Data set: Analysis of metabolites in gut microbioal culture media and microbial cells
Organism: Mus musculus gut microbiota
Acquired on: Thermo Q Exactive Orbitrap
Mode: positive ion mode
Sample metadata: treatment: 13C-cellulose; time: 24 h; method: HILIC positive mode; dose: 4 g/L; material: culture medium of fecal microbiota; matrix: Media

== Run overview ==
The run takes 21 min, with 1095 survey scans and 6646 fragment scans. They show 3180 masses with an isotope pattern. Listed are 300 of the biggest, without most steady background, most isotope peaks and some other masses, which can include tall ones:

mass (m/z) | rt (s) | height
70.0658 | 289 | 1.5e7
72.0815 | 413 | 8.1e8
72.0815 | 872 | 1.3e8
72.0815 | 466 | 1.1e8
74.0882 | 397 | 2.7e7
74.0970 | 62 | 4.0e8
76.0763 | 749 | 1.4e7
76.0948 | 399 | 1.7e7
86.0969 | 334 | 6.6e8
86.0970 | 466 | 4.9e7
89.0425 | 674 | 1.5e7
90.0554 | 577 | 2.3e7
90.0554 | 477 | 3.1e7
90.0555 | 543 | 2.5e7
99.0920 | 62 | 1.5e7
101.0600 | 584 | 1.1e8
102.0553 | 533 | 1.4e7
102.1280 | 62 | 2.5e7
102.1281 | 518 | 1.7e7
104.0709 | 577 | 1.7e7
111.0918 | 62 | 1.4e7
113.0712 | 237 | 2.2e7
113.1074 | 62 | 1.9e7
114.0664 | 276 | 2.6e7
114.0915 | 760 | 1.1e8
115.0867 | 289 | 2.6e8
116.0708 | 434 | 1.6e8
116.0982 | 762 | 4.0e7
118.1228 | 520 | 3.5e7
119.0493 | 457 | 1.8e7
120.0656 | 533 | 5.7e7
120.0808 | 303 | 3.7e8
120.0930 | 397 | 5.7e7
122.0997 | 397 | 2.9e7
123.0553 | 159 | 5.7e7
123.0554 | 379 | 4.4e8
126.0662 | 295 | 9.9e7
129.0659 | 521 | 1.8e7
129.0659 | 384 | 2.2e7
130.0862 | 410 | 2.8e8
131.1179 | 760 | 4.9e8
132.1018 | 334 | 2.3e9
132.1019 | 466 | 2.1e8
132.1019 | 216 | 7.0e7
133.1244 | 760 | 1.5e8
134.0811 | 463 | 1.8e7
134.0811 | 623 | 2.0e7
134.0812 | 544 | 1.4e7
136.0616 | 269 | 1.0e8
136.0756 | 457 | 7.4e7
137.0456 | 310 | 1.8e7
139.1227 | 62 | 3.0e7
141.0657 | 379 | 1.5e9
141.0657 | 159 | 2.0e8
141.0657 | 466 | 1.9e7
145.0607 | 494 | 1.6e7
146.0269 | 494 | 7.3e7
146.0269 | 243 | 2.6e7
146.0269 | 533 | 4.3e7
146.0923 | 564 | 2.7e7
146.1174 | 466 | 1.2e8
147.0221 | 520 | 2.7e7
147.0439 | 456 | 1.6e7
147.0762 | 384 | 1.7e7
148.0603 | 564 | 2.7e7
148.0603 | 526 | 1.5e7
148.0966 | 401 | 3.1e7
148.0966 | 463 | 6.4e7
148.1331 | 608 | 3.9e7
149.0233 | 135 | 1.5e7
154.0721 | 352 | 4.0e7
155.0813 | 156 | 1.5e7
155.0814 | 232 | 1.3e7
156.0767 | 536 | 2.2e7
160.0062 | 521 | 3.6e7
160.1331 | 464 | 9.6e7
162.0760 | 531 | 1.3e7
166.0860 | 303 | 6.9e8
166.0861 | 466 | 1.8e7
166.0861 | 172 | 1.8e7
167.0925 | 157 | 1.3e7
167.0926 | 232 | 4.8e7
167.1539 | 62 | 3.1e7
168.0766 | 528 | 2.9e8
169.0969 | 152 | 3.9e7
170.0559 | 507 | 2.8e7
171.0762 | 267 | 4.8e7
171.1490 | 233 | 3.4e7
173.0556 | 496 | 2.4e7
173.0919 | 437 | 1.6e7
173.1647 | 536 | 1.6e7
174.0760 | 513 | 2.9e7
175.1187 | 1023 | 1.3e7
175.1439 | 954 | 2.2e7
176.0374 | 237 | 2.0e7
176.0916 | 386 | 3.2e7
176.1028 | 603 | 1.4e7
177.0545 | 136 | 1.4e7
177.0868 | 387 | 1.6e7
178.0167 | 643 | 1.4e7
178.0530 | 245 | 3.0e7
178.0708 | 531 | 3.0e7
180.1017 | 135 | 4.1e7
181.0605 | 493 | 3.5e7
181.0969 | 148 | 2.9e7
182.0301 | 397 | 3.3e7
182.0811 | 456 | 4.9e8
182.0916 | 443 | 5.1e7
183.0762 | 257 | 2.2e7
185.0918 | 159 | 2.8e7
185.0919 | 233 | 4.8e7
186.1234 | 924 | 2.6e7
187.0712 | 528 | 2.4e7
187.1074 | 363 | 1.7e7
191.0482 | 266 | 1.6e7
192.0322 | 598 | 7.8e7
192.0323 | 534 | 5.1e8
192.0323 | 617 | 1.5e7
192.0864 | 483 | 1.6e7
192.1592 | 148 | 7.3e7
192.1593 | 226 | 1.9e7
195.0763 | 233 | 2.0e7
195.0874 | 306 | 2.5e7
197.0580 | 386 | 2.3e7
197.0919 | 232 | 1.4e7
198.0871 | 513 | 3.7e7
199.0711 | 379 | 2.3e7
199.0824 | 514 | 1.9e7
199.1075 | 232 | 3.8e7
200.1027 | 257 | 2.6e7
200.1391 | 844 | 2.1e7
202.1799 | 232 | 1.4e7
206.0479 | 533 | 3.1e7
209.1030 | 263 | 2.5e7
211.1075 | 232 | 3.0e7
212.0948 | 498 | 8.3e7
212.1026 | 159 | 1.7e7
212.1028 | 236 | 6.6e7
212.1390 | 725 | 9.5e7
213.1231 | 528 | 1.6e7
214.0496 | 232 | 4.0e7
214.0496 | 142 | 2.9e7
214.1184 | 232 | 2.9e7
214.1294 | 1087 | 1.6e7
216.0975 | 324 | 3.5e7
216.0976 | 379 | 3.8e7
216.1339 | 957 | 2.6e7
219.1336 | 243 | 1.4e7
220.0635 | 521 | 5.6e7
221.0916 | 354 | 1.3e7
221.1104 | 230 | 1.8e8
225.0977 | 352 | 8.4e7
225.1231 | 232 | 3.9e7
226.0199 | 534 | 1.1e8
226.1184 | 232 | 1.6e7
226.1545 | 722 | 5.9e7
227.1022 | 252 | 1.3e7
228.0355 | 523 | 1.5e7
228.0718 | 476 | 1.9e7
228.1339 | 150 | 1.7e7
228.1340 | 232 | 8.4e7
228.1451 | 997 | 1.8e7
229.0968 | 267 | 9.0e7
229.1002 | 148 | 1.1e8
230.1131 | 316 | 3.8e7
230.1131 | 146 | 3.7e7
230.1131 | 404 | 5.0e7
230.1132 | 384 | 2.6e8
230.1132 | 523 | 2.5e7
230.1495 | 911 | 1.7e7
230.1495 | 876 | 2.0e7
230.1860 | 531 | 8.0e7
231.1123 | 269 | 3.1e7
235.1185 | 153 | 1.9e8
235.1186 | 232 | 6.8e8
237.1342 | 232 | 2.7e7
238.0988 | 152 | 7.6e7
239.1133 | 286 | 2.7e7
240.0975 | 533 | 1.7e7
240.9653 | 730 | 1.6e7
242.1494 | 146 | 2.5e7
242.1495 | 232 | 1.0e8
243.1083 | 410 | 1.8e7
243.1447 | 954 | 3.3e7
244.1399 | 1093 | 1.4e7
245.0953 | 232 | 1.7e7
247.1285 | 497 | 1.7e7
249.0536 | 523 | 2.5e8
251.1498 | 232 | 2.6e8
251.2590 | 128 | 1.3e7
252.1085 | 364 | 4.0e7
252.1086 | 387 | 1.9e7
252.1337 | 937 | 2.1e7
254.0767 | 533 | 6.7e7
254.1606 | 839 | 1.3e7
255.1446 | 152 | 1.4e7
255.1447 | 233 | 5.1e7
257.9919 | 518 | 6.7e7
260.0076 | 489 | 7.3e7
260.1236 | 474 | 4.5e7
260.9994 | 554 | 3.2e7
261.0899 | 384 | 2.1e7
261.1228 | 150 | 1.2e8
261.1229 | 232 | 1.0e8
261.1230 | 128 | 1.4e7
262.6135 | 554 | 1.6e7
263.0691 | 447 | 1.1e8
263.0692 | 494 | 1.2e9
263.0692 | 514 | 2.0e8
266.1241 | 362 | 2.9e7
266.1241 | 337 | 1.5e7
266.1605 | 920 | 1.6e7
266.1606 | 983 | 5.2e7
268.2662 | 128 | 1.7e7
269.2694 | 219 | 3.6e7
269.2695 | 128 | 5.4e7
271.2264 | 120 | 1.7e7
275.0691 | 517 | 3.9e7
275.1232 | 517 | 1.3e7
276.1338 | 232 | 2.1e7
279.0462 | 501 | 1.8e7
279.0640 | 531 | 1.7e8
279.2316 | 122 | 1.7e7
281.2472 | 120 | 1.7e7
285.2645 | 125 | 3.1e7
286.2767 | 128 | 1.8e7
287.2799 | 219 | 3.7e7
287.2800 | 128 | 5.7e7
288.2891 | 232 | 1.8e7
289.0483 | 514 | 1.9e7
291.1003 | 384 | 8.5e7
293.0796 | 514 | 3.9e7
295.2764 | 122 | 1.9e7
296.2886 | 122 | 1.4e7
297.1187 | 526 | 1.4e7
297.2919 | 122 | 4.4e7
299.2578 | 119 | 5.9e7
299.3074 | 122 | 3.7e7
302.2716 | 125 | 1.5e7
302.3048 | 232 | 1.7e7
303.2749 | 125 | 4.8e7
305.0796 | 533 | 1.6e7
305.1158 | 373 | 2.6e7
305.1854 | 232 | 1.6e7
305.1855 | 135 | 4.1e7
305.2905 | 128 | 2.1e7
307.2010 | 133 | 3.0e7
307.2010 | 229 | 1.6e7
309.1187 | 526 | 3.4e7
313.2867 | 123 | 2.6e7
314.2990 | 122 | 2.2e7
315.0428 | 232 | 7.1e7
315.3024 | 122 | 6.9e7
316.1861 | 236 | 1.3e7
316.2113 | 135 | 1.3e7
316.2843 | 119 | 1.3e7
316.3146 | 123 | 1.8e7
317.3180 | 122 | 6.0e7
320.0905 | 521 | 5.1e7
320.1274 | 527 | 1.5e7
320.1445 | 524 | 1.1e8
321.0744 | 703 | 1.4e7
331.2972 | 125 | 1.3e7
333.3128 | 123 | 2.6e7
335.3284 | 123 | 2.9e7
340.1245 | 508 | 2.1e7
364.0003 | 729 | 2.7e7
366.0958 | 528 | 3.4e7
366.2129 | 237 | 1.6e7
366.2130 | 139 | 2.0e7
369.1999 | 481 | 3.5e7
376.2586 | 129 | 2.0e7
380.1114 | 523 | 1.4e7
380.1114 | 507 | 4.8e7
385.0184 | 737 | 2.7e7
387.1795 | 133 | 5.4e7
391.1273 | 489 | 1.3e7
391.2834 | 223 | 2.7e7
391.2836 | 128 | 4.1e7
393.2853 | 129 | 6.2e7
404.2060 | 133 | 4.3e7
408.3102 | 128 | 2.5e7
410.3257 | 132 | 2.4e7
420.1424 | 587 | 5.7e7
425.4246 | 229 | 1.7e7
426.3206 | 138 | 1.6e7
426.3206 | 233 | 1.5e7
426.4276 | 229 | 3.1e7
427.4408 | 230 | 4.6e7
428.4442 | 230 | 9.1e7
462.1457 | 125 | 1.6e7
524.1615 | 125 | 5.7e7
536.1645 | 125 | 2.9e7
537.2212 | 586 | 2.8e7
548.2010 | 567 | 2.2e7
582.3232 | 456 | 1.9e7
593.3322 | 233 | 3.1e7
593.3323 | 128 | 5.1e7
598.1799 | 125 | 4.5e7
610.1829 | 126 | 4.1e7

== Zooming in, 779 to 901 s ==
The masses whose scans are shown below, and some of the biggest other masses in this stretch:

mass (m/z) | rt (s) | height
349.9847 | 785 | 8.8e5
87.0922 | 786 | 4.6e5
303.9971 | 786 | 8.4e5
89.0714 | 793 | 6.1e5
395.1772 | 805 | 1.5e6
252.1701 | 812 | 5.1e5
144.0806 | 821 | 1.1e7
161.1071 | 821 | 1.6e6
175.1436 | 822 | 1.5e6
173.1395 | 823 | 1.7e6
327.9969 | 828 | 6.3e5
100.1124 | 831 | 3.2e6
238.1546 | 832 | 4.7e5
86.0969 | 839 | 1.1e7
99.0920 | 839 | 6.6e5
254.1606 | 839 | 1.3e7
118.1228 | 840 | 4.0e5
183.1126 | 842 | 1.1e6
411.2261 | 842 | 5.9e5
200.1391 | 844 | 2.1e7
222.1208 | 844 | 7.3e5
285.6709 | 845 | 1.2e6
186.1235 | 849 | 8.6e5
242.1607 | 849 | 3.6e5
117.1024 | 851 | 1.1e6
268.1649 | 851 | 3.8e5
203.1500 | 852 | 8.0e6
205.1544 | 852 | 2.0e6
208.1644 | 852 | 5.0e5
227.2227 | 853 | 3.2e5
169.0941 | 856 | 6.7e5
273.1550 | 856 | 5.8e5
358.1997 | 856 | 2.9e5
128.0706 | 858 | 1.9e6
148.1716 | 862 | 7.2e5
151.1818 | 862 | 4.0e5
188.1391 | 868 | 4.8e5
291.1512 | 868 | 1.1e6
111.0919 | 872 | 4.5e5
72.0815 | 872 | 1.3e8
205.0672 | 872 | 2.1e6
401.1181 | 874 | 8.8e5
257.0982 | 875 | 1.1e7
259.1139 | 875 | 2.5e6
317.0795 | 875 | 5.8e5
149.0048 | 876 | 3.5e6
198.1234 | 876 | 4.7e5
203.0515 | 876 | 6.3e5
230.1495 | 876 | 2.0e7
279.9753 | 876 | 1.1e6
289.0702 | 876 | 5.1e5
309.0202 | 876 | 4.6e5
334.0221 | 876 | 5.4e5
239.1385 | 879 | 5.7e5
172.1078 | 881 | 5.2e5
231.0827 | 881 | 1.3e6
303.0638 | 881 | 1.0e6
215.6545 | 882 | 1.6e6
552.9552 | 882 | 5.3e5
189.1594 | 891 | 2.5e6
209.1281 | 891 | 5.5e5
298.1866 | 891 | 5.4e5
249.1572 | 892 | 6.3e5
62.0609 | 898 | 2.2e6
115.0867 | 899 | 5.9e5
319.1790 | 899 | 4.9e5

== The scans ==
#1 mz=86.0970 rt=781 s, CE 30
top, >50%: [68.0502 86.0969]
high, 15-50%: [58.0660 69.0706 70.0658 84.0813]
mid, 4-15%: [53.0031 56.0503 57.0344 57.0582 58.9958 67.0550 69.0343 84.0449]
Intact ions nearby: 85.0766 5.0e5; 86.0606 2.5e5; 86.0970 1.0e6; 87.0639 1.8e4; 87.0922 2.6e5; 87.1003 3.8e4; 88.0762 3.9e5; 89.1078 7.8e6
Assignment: Likely formula C5H11N ([M+H]+, ion C5H12N+).

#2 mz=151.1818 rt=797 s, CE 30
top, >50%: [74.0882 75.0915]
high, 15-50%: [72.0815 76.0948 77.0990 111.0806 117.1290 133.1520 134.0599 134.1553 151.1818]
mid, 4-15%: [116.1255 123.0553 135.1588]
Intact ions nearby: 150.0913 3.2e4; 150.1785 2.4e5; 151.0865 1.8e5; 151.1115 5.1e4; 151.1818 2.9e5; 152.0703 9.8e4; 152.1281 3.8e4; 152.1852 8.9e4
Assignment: Neutral losses: NH3 to 134.1553.

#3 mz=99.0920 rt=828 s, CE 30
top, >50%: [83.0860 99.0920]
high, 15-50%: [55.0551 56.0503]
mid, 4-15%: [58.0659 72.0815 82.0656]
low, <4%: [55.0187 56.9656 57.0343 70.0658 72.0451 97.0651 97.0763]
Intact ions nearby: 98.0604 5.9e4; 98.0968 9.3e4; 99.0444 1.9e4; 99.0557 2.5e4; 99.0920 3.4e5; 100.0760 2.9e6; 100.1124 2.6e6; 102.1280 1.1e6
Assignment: Likely formula C5H10N2 ([M+H]+, ion C5H11N2+).

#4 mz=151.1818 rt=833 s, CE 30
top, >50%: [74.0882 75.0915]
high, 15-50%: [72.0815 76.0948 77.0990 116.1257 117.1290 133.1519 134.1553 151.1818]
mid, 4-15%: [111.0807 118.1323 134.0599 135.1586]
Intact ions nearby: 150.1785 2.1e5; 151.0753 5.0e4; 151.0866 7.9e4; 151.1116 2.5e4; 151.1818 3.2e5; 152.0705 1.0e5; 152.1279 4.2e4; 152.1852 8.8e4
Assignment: Neutral losses: NH3 to 134.1553.

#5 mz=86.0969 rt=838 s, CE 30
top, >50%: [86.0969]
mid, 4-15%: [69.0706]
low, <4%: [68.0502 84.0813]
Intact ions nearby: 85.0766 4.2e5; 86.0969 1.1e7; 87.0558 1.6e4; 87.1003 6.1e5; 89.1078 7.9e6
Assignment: Composition C5H12N+; not identified further. (p = 0.91).
Peaks: 69.0706: C5H9+ (NH3 lost) | 86.0969: C5H12N+ precursor

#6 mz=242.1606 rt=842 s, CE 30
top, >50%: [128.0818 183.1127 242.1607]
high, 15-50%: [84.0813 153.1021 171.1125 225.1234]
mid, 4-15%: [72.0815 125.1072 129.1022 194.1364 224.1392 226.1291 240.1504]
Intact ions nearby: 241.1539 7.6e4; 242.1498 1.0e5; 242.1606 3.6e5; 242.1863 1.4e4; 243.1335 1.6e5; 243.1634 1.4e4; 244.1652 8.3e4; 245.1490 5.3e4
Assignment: Ranked ion formulas (unconfirmed): C10H20N5O2+ 0.33. Small ions: 128.0818 C5H10N3O+, 125.1072 C7H13N2+.

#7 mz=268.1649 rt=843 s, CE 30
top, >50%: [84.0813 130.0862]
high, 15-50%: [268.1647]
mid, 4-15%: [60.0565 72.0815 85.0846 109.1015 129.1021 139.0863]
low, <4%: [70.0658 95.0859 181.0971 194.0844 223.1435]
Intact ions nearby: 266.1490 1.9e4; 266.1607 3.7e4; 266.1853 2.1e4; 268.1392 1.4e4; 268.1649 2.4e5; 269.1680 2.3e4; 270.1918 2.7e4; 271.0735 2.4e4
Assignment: Ion formula probably C13H22N3O3+. (p = 0.51). Class: Carboxylic acids and derivatives.
Peaks: 72.0815: C4H10N+ (C9H12N2O3 lost) | 84.0813: C5H10N+ (C8H12N2O3 lost) | 109.1015: C8H13+ (C5H9N3O3 lost) | 129.1021: C6H13N2O+ (C7H9NO2 lost) | 130.0862: C6H12NO2+ (C7H10N2O lost) | 139.0863: C7H11N2O+ (C6H11NO2 lost) | 268.1647: C13H22N3O3+ precursor

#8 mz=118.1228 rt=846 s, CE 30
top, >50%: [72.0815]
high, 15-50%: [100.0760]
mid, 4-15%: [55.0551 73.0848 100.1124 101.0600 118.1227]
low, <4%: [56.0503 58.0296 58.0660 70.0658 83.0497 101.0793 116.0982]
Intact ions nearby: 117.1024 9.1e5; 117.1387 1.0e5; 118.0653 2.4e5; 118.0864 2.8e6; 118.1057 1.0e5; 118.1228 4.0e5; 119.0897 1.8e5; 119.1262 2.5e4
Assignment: Likely formula C6H15NO ([M+H]+, ion C6H16NO+). (p = 0.96). Class: Organonitrogen compounds.
Possible structures for C6H15NO [M+H]+ (probability): N,N-Diethylethanolamine, CCN(CC)CCO, p=29% | something else, p=71%
Peaks: 55.0551: C4H7+ | 72.0815: C4H10N+ (C2H6O lost) | 100.1124: C6H14N+ (H2O lost) | 118.1227: C6H16NO+ precursor

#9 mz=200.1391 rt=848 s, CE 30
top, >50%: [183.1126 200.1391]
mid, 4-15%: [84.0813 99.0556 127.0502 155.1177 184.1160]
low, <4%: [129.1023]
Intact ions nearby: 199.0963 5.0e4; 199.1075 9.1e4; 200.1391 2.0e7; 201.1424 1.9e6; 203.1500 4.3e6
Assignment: Composition C9H18N3O2+; not identified further. (p = 1.00).
Possible structures for C9H17N3O2 [M+H]+ (probability): 3-(4-aminobutyl)-6-methylpiperazine-2,5-dione, CC1NC(=O)C(CCCCN)NC1=O, p=42% | something else, p=58%
Peaks: 84.0813: C5H10N+ (C4H8N2O2 lost) | 99.0556: C4H7N2O+ (C5H11NO lost) | 127.0502: C5H7N2O2+ (C4H11N lost) | 155.1177: C8H15N2O+ (CH3NO lost) | 183.1126: C9H15N2O2+ (NH3 lost) | 200.1391: C9H18N3O2+ precursor

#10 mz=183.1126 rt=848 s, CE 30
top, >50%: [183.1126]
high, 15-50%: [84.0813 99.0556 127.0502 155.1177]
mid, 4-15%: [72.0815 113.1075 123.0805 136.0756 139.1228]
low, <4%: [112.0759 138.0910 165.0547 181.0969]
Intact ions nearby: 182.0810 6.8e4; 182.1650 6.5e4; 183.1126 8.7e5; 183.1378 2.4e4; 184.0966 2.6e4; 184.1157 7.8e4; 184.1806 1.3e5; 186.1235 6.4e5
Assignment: Appears at about the same time as scan 9, and together they fit one molecule, C9H17N3O2, as [M+H]+ there and [M+H-NH3]+ here. That would make the ion C9H15N2O2+.
Peaks: 72.0815: C4H10N+ (C5H5NO2 lost) | 84.0813: C5H10N+ (C4H5NO2 lost) | 99.0556: C4H7N2O+ (C5H8O lost) | 112.0759: C6H10NO+ (C3H5NO lost) | 113.1075: C6H13N2+ (C3H2O2 lost) | 123.0805: C8H11O+ (CH4N2O lost) | 127.0502: C5H7N2O2+ (C4H8 lost) | 136.0756: C8H10NO+ (CH5NO lost) | 138.0910: C8H12NO+ (CH3NO lost) | 139.1228: C8H15N2+ (CO2 lost) | 155.1177: C8H15N2O+ (CO lost) | 183.1126: C9H15N2O2+ precursor

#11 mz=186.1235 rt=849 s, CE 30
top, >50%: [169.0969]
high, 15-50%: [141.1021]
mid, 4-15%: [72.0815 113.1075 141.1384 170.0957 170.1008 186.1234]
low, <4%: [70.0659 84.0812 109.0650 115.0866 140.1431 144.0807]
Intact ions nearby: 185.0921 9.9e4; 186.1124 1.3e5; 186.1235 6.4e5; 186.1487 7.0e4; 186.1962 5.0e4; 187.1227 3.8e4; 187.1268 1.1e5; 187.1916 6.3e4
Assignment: Composition C8H16N3O2+; not identified further. (p = 0.99).
Peaks: 72.0815: C4H10N+ (C4H6N2O2 lost) | 113.1075: C6H13N2+ (C2H3NO2 lost) | 141.1021: C7H13N2O+ (CH3NO lost) | 169.0969: C8H13N2O2+ (NH3 lost) | 186.1234: C8H16N3O2+ precursor

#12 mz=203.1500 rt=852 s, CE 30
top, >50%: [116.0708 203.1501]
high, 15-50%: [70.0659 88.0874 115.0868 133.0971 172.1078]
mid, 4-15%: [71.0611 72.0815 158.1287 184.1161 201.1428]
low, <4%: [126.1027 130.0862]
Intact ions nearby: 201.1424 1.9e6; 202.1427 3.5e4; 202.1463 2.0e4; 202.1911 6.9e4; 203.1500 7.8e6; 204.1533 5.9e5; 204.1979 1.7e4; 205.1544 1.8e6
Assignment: C8H18N4O2, seen as [M+H]+; assigned to Symmetric dimethylarginine, CN=C(NC)NCCCC(N)C(=O)O. (p = 0.94). Class: Carboxylic acids and derivatives.
Possible structures for C8H18N4O2 [M+H]+ (probability): Symmetric dimethylarginine, CN=C(NC)NCCCC(N)C(=O)O, p=94% | something else, p=6%
Peaks: 70.0659: C4H8N+ (C4H11N3O2 lost) | 71.0611: C3H7N2+ (C5H12N2O2 lost) | 72.0815: C4H10N+ (C4H9N3O2 lost) | 88.0874: C3H10N3+ (C5H9NO2 lost) | 115.0868: C5H11N2O+ (C3H8N2O lost) | 116.0708: C5H10NO2+ (C3H9N3 lost) | 126.1027: C6H12N3+ (C2H7NO2 lost) | 130.0862: C6H12NO2+ (C2H7N3 lost) | 133.0971: C5H13N2O2+ (C3H6N2 lost) | 158.1287: C7H16N3O+ (CH3NO lost) | 172.1078: C7H14N3O2+ (CH5N lost)

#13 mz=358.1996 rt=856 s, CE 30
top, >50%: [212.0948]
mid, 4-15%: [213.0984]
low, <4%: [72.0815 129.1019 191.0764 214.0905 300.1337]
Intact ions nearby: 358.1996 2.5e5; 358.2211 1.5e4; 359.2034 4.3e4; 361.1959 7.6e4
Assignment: No annotation.

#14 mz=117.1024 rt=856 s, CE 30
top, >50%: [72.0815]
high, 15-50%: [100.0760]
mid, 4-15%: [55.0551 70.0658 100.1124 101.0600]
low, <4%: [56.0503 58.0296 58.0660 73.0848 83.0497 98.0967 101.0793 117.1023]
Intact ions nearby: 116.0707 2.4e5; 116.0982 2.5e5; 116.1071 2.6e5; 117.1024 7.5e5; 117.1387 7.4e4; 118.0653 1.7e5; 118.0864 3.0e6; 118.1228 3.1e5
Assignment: Composition C5H13N2O+; not identified further. (p = 1.00).
Possible structures for C5H12N2O [M+H]+ (probability): N-(4-aminobutyl)formamide, NCCCCNC=O (in silico), p=13% | something else, p=87%
Peaks: 55.0551: C4H7+ (CH6N2O lost) | 70.0658: C4H8N+ (CH5NO lost) | 72.0815: C4H10N+ (CH3NO lost) | 100.0760: C5H10NO+ (NH3 lost) | 117.1023: C5H13N2O+ precursor

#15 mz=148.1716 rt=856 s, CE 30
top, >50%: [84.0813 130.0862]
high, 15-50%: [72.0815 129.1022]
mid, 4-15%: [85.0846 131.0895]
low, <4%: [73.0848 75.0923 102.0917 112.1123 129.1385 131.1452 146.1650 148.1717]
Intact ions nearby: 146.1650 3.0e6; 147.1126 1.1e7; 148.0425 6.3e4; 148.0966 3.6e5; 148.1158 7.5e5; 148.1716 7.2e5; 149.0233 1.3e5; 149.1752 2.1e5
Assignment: Composition C7H20N3+; not identified further. What was isolated is the M+2 isotope of that ion. The spectrum may be mixed.

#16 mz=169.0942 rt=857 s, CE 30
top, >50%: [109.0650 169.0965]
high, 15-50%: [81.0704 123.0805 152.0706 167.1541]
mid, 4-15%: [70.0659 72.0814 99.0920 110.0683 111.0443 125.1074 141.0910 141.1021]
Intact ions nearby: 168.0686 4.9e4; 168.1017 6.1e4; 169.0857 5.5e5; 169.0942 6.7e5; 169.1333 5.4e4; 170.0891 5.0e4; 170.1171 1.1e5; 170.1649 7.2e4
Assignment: Ion formula probably C6H14N2NaO2+. Another ion of the same compound would help confirm this. Some main peaks are unassigned, so the spectrum may be mixed.

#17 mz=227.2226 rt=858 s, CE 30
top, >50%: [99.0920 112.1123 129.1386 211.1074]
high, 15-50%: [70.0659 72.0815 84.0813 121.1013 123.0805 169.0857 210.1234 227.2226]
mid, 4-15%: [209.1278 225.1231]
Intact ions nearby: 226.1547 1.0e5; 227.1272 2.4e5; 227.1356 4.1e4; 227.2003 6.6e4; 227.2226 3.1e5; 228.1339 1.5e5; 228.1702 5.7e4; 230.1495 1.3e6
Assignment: Ranked ion formulas (unconfirmed): C12H27N4+ 0.19. Small ions: 129.1386 C7H17N2+, 112.1123 C7H14N+, 99.0920 C5H11N2+, 84.0813 C5H10N+, 72.0815 C4H10N+, 70.0659 C4H8N+. The spectrum may be mixed.

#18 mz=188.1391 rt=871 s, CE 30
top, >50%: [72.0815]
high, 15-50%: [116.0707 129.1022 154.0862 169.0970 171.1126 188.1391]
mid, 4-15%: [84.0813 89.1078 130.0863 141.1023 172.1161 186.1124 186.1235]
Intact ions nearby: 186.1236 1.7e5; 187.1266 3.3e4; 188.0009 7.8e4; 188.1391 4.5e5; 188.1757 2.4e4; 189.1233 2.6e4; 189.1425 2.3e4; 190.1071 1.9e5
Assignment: Likely formula C8H17N3O2 ([M+H]+, ion C8H18N3O2+). (p = 0.84).
Peaks: 72.0815: C4H10N+ (C4H8N2O2 lost) | 84.0813: C5H10N+ (C3H8N2O2 lost) | 89.1078: C4H13N2+ (C4H5NO2 lost) | 116.0707: C5H10NO2+ (C3H8N2 lost) | 129.1022: C6H13N2O+ (C2H5NO lost) | 130.0863: C6H12NO2+ (C2H6N2 lost) | 141.1023: C7H13N2O+ (CH5NO lost) | 171.1126: C8H15N2O2+ (NH3 lost) | 188.1391: C8H18N3O2+ precursor

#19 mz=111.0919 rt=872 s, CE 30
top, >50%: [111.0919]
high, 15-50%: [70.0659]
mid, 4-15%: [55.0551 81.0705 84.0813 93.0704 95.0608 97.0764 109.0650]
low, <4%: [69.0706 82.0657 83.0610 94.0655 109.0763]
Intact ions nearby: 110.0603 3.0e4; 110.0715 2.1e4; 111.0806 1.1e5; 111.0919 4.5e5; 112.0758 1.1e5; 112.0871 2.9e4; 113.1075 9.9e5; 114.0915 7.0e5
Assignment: Composition C6H11N2+; not identified further. (p = 1.00).
Peaks: 55.0551: C4H7+ (C2H4N2 lost) | 69.0706: C5H9+ (CH2N2 lost) | 70.0659: C4H8N+ (C2H3N lost) | 82.0657: C5H8N+ (CH3N lost) | 83.0610: C4H7N2+ (C2H4 lost) | 84.0813: C5H10N+ (HCN lost) | 94.0655: C6H8N+ (NH3 lost) | 95.0608: C5H7N2+ (CH4 lost) | 97.0764: C5H9N2+ (CH2 lost) | 111.0919: C6H11N2+ precursor

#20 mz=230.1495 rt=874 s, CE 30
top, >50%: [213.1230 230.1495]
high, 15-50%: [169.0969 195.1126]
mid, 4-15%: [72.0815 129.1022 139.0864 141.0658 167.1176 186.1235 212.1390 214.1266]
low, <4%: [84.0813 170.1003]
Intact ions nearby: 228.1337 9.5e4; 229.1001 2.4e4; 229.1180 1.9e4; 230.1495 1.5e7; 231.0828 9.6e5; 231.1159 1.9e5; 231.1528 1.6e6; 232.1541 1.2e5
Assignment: Composition C10H20N3O3+; not identified further. (p = 0.99).
Peaks: 72.0815: C4H10N+ (C6H10N2O3 lost) | 129.1022: C6H13N2O+ (C4H7NO2 lost) | 139.0864: C7H11N2O+ (C3H9NO2 lost) | 141.0658: C6H9N2O2+ (C4H11NO lost) | 167.1176: C9H15N2O+ (CH5NO2 lost) | 169.0969: C8H13N2O2+ (C2H7NO lost) | 186.1235: C8H16N3O2+ (C2H4O lost) | 195.1126: C10H15N2O2+ (H2O + NH3 lost) | 212.1390: C10H18N3O2+ (H2O lost) | 213.1230: C10H17N2O3+ (NH3 lost) | 230.1495: C10H20N3O3+ precursor

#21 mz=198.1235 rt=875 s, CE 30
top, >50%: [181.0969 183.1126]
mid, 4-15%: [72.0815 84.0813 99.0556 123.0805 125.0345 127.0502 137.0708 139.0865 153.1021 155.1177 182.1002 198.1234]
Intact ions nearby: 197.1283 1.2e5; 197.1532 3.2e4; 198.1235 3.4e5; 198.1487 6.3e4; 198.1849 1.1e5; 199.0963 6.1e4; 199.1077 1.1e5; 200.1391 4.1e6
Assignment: Ion formula probably C9H16N3O2+.

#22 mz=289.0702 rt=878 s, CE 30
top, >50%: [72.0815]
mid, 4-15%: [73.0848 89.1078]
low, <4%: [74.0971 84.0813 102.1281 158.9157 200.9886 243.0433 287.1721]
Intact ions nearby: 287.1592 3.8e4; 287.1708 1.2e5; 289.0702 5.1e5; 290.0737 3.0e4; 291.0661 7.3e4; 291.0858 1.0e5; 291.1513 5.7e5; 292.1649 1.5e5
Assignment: Small ions: 89.1078 C4H13N2+, 72.0815 C4H10N+.

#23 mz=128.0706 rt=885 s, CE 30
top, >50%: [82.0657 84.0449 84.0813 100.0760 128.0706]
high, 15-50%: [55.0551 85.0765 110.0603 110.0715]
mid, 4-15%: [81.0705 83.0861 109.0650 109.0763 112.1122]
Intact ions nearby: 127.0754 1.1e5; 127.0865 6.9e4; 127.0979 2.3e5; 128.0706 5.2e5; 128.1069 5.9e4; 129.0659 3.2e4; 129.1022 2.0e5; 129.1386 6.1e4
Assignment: Composition C6H10NO2+; not identified further. (p = 0.97).
Peaks: 55.0551: C4H7+ (C2H3NO2 lost) | 82.0657: C5H8N+ (CH2O2 lost) | 84.0449: C4H6NO+ (C2H4O lost) | 84.0813: C5H10N+ (CO2 lost) | 100.0760: C5H10NO+ (CO lost) | 110.0603: C6H8NO+ (H2O lost) | 128.0706: C6H10NO2+ precursor

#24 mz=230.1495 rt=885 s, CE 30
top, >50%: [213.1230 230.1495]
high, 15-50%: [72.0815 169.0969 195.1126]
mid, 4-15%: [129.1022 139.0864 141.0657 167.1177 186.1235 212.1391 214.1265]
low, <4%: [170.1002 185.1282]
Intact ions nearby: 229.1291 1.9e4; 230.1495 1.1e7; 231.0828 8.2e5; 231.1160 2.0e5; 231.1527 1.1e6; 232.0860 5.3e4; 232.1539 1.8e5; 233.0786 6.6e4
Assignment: Likely formula C10H19N3O3 ([M+H]+, ion C10H20N3O3+). (p = 0.89).
Possible structures for C10H19N3O3 [M+H]+ (probability): CC(O)C1NC(=O)C(CCCCN)NC1=O (in silico), p=15% | something else, p=85%
Peaks: 72.0815: C4H10N+ (C6H10N2O3 lost) | 129.1022: C6H13N2O+ (C4H7NO2 lost) | 139.0864: C7H11N2O+ (C3H9NO2 lost) | 141.0657: C6H9N2O2+ (C4H11NO lost) | 167.1177: C9H15N2O+ (CH5NO2 lost) | 169.0969: C8H13N2O2+ (C2H7NO lost) | 186.1235: C8H16N3O2+ (C2H4O lost) | 195.1126: C10H15N2O2+ (H2O + NH3 lost) | 212.1391: C10H18N3O2+ (H2O lost) | 213.1230: C10H17N2O3+ (NH3 lost) | 230.1495: C10H20N3O3+ precursor

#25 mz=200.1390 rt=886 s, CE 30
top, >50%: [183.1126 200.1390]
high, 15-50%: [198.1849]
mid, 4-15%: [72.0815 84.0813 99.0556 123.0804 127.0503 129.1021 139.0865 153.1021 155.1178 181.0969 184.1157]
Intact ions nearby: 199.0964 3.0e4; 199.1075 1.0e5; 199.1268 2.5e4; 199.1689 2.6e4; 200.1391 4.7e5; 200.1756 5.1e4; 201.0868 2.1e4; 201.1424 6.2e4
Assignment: Composition C9H18N3O2+; not identified further. (p = 0.94).
Peaks: 72.0815: C4H10N+ (C5H8N2O2 lost) | 84.0813: C5H10N+ (C4H8N2O2 lost) | 99.0556: C4H7N2O+ (C5H11NO lost) | 123.0804: C8H11O+ (CH7N3O lost) | 127.0503: C5H7N2O2+ (C4H11N lost) | 129.1021: C6H13N2O+ (C3H5NO lost) | 139.0865: C7H11N2O+ (C2H7NO lost) | 153.1021: C8H13N2O+ (CH5NO lost) | 155.1178: C8H15N2O+ (CH3NO lost) | 183.1126: C9H15N2O2+ (NH3 lost) | 200.1390: C9H18N3O2+ precursor

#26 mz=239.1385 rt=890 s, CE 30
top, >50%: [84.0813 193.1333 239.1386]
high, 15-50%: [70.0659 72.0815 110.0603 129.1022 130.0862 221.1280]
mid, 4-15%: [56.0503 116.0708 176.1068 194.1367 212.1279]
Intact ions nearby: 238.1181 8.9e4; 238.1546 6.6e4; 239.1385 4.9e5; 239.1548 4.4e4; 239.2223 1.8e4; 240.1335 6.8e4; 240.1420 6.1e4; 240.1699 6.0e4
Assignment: Composition C12H19N2O3+; not identified further. (p = 0.99). Class: Carboxylic acids and derivatives.
Peaks: 56.0503: C3H6N+ (C9H13NO3 lost) | 70.0659: C4H8N+ (C8H11NO3 lost) | 72.0815: C4H10N+ (C8H9NO3 lost) | 84.0813: C5H10N+ (C7H9NO3 lost) | 110.0603: C6H8NO+ (C6H11NO2 lost) | 116.0708: C5H10NO2+ (C7H9NO lost) | 129.1022: C6H13N2O+ (C6H6O2 lost) | 130.0862: C6H12NO2+ (C6H7NO lost) | 176.1068: C11H14NO+ (CH5NO2 lost) | 193.1333: C11H17N2O+ (CH2O2 lost) | 212.1279: C11H18NO3+ (HCN lost) | 221.1280: C12H17N2O2+ (H2O lost) | 239.1386: C12H19N2O3+ precursor

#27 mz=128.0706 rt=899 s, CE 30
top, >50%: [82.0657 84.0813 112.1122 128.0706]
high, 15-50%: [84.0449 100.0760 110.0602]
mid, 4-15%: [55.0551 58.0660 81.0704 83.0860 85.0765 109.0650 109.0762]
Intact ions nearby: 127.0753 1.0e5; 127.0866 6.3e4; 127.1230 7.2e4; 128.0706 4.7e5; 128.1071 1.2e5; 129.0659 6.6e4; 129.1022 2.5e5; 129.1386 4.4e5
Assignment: Composition C6H10NO2+; not identified further. (p = 0.97).
Peaks: 55.0551: C4H7+ (C2H3NO2 lost) | 58.0660: C3H8N+ (C3H2O2 lost) | 82.0657: C5H8N+ (CH2O2 lost) | 84.0449: C4H6NO+ (C2H4O lost) | 84.0813: C5H10N+ (CO2 lost) | 100.0760: C5H10NO+ (CO lost) | 110.0602: C6H8NO+ (H2O lost) | 128.0706: C6H10NO2+ precursor

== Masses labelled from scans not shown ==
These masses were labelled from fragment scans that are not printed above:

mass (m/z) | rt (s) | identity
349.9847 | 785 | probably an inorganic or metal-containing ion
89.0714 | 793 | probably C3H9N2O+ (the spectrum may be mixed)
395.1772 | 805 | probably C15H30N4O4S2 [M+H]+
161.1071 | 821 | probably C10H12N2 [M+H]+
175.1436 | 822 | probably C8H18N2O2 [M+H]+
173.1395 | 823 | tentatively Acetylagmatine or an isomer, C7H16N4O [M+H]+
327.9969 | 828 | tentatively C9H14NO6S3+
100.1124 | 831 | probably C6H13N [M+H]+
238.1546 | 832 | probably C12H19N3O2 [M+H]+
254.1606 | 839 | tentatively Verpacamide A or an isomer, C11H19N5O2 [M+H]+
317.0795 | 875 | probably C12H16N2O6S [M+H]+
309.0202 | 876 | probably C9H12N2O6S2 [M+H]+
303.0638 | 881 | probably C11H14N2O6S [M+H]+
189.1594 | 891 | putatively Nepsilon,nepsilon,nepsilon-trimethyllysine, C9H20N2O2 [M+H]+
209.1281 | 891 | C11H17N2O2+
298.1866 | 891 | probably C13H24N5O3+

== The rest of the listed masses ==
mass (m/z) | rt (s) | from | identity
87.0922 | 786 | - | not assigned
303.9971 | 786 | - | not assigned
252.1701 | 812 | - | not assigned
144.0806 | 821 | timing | probably [M+H-NH3]+ of the molecule that gives 161.1071 (C10H12N2)
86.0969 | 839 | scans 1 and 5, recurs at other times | probably C5H11N [M+H]+ (perhaps background, or a peak's tail)
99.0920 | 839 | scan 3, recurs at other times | probably C5H10N2 [M+H]+ (perhaps background, or a peak's tail)
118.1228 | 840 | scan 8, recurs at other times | probably C6H15NO [M+H]+ (perhaps background, or a peak's tail)
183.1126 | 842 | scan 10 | C9H15N2O2+
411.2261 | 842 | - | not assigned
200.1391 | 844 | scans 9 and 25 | C9H18N3O2+
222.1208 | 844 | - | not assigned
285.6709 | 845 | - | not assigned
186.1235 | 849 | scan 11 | C8H16N3O2+
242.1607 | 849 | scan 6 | not assigned
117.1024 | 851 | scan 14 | C5H13N2O+
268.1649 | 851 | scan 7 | tentatively C13H22N3O3+
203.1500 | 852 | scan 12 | Symmetric dimethylarginine, C8H18N4O2 [M+H]+
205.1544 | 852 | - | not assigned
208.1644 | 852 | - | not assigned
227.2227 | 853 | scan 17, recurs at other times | not assigned (perhaps background, or a peak's tail)
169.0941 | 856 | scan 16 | tentatively C6H14N2NaO2+ (the spectrum may be mixed)
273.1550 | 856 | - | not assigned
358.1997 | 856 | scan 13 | not assigned
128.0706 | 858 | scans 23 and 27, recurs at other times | C6H10NO2+ (perhaps background, or a peak's tail)
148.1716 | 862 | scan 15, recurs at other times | perhaps an isotope peak of C7H20N3+ (perhaps background, or a peak's tail)
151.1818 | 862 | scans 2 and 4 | not assigned
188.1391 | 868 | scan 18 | probably C8H17N3O2 [M+H]+
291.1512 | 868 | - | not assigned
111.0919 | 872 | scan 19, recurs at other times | C6H11N2+ (perhaps background, or a peak's tail)
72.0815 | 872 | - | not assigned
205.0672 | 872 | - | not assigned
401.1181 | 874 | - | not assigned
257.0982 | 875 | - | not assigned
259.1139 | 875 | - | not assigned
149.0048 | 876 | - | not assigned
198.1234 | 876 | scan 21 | tentatively C9H16N3O2+
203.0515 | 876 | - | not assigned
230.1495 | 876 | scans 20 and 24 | probably C10H19N3O3 [M+H]+
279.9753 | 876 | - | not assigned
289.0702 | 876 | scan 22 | not assigned
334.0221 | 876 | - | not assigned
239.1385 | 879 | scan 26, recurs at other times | C12H19N2O3+ (perhaps background, or a peak's tail)
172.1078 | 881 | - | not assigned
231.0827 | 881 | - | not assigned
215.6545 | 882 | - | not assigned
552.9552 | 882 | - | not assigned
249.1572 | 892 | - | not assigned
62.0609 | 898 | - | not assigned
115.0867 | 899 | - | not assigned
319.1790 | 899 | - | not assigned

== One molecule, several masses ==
- At 821 s, 2 masses probably come from one molecule, C10H12N2: 161.1071 [M+H]+ and 144.0806 [M+H-NH3]+.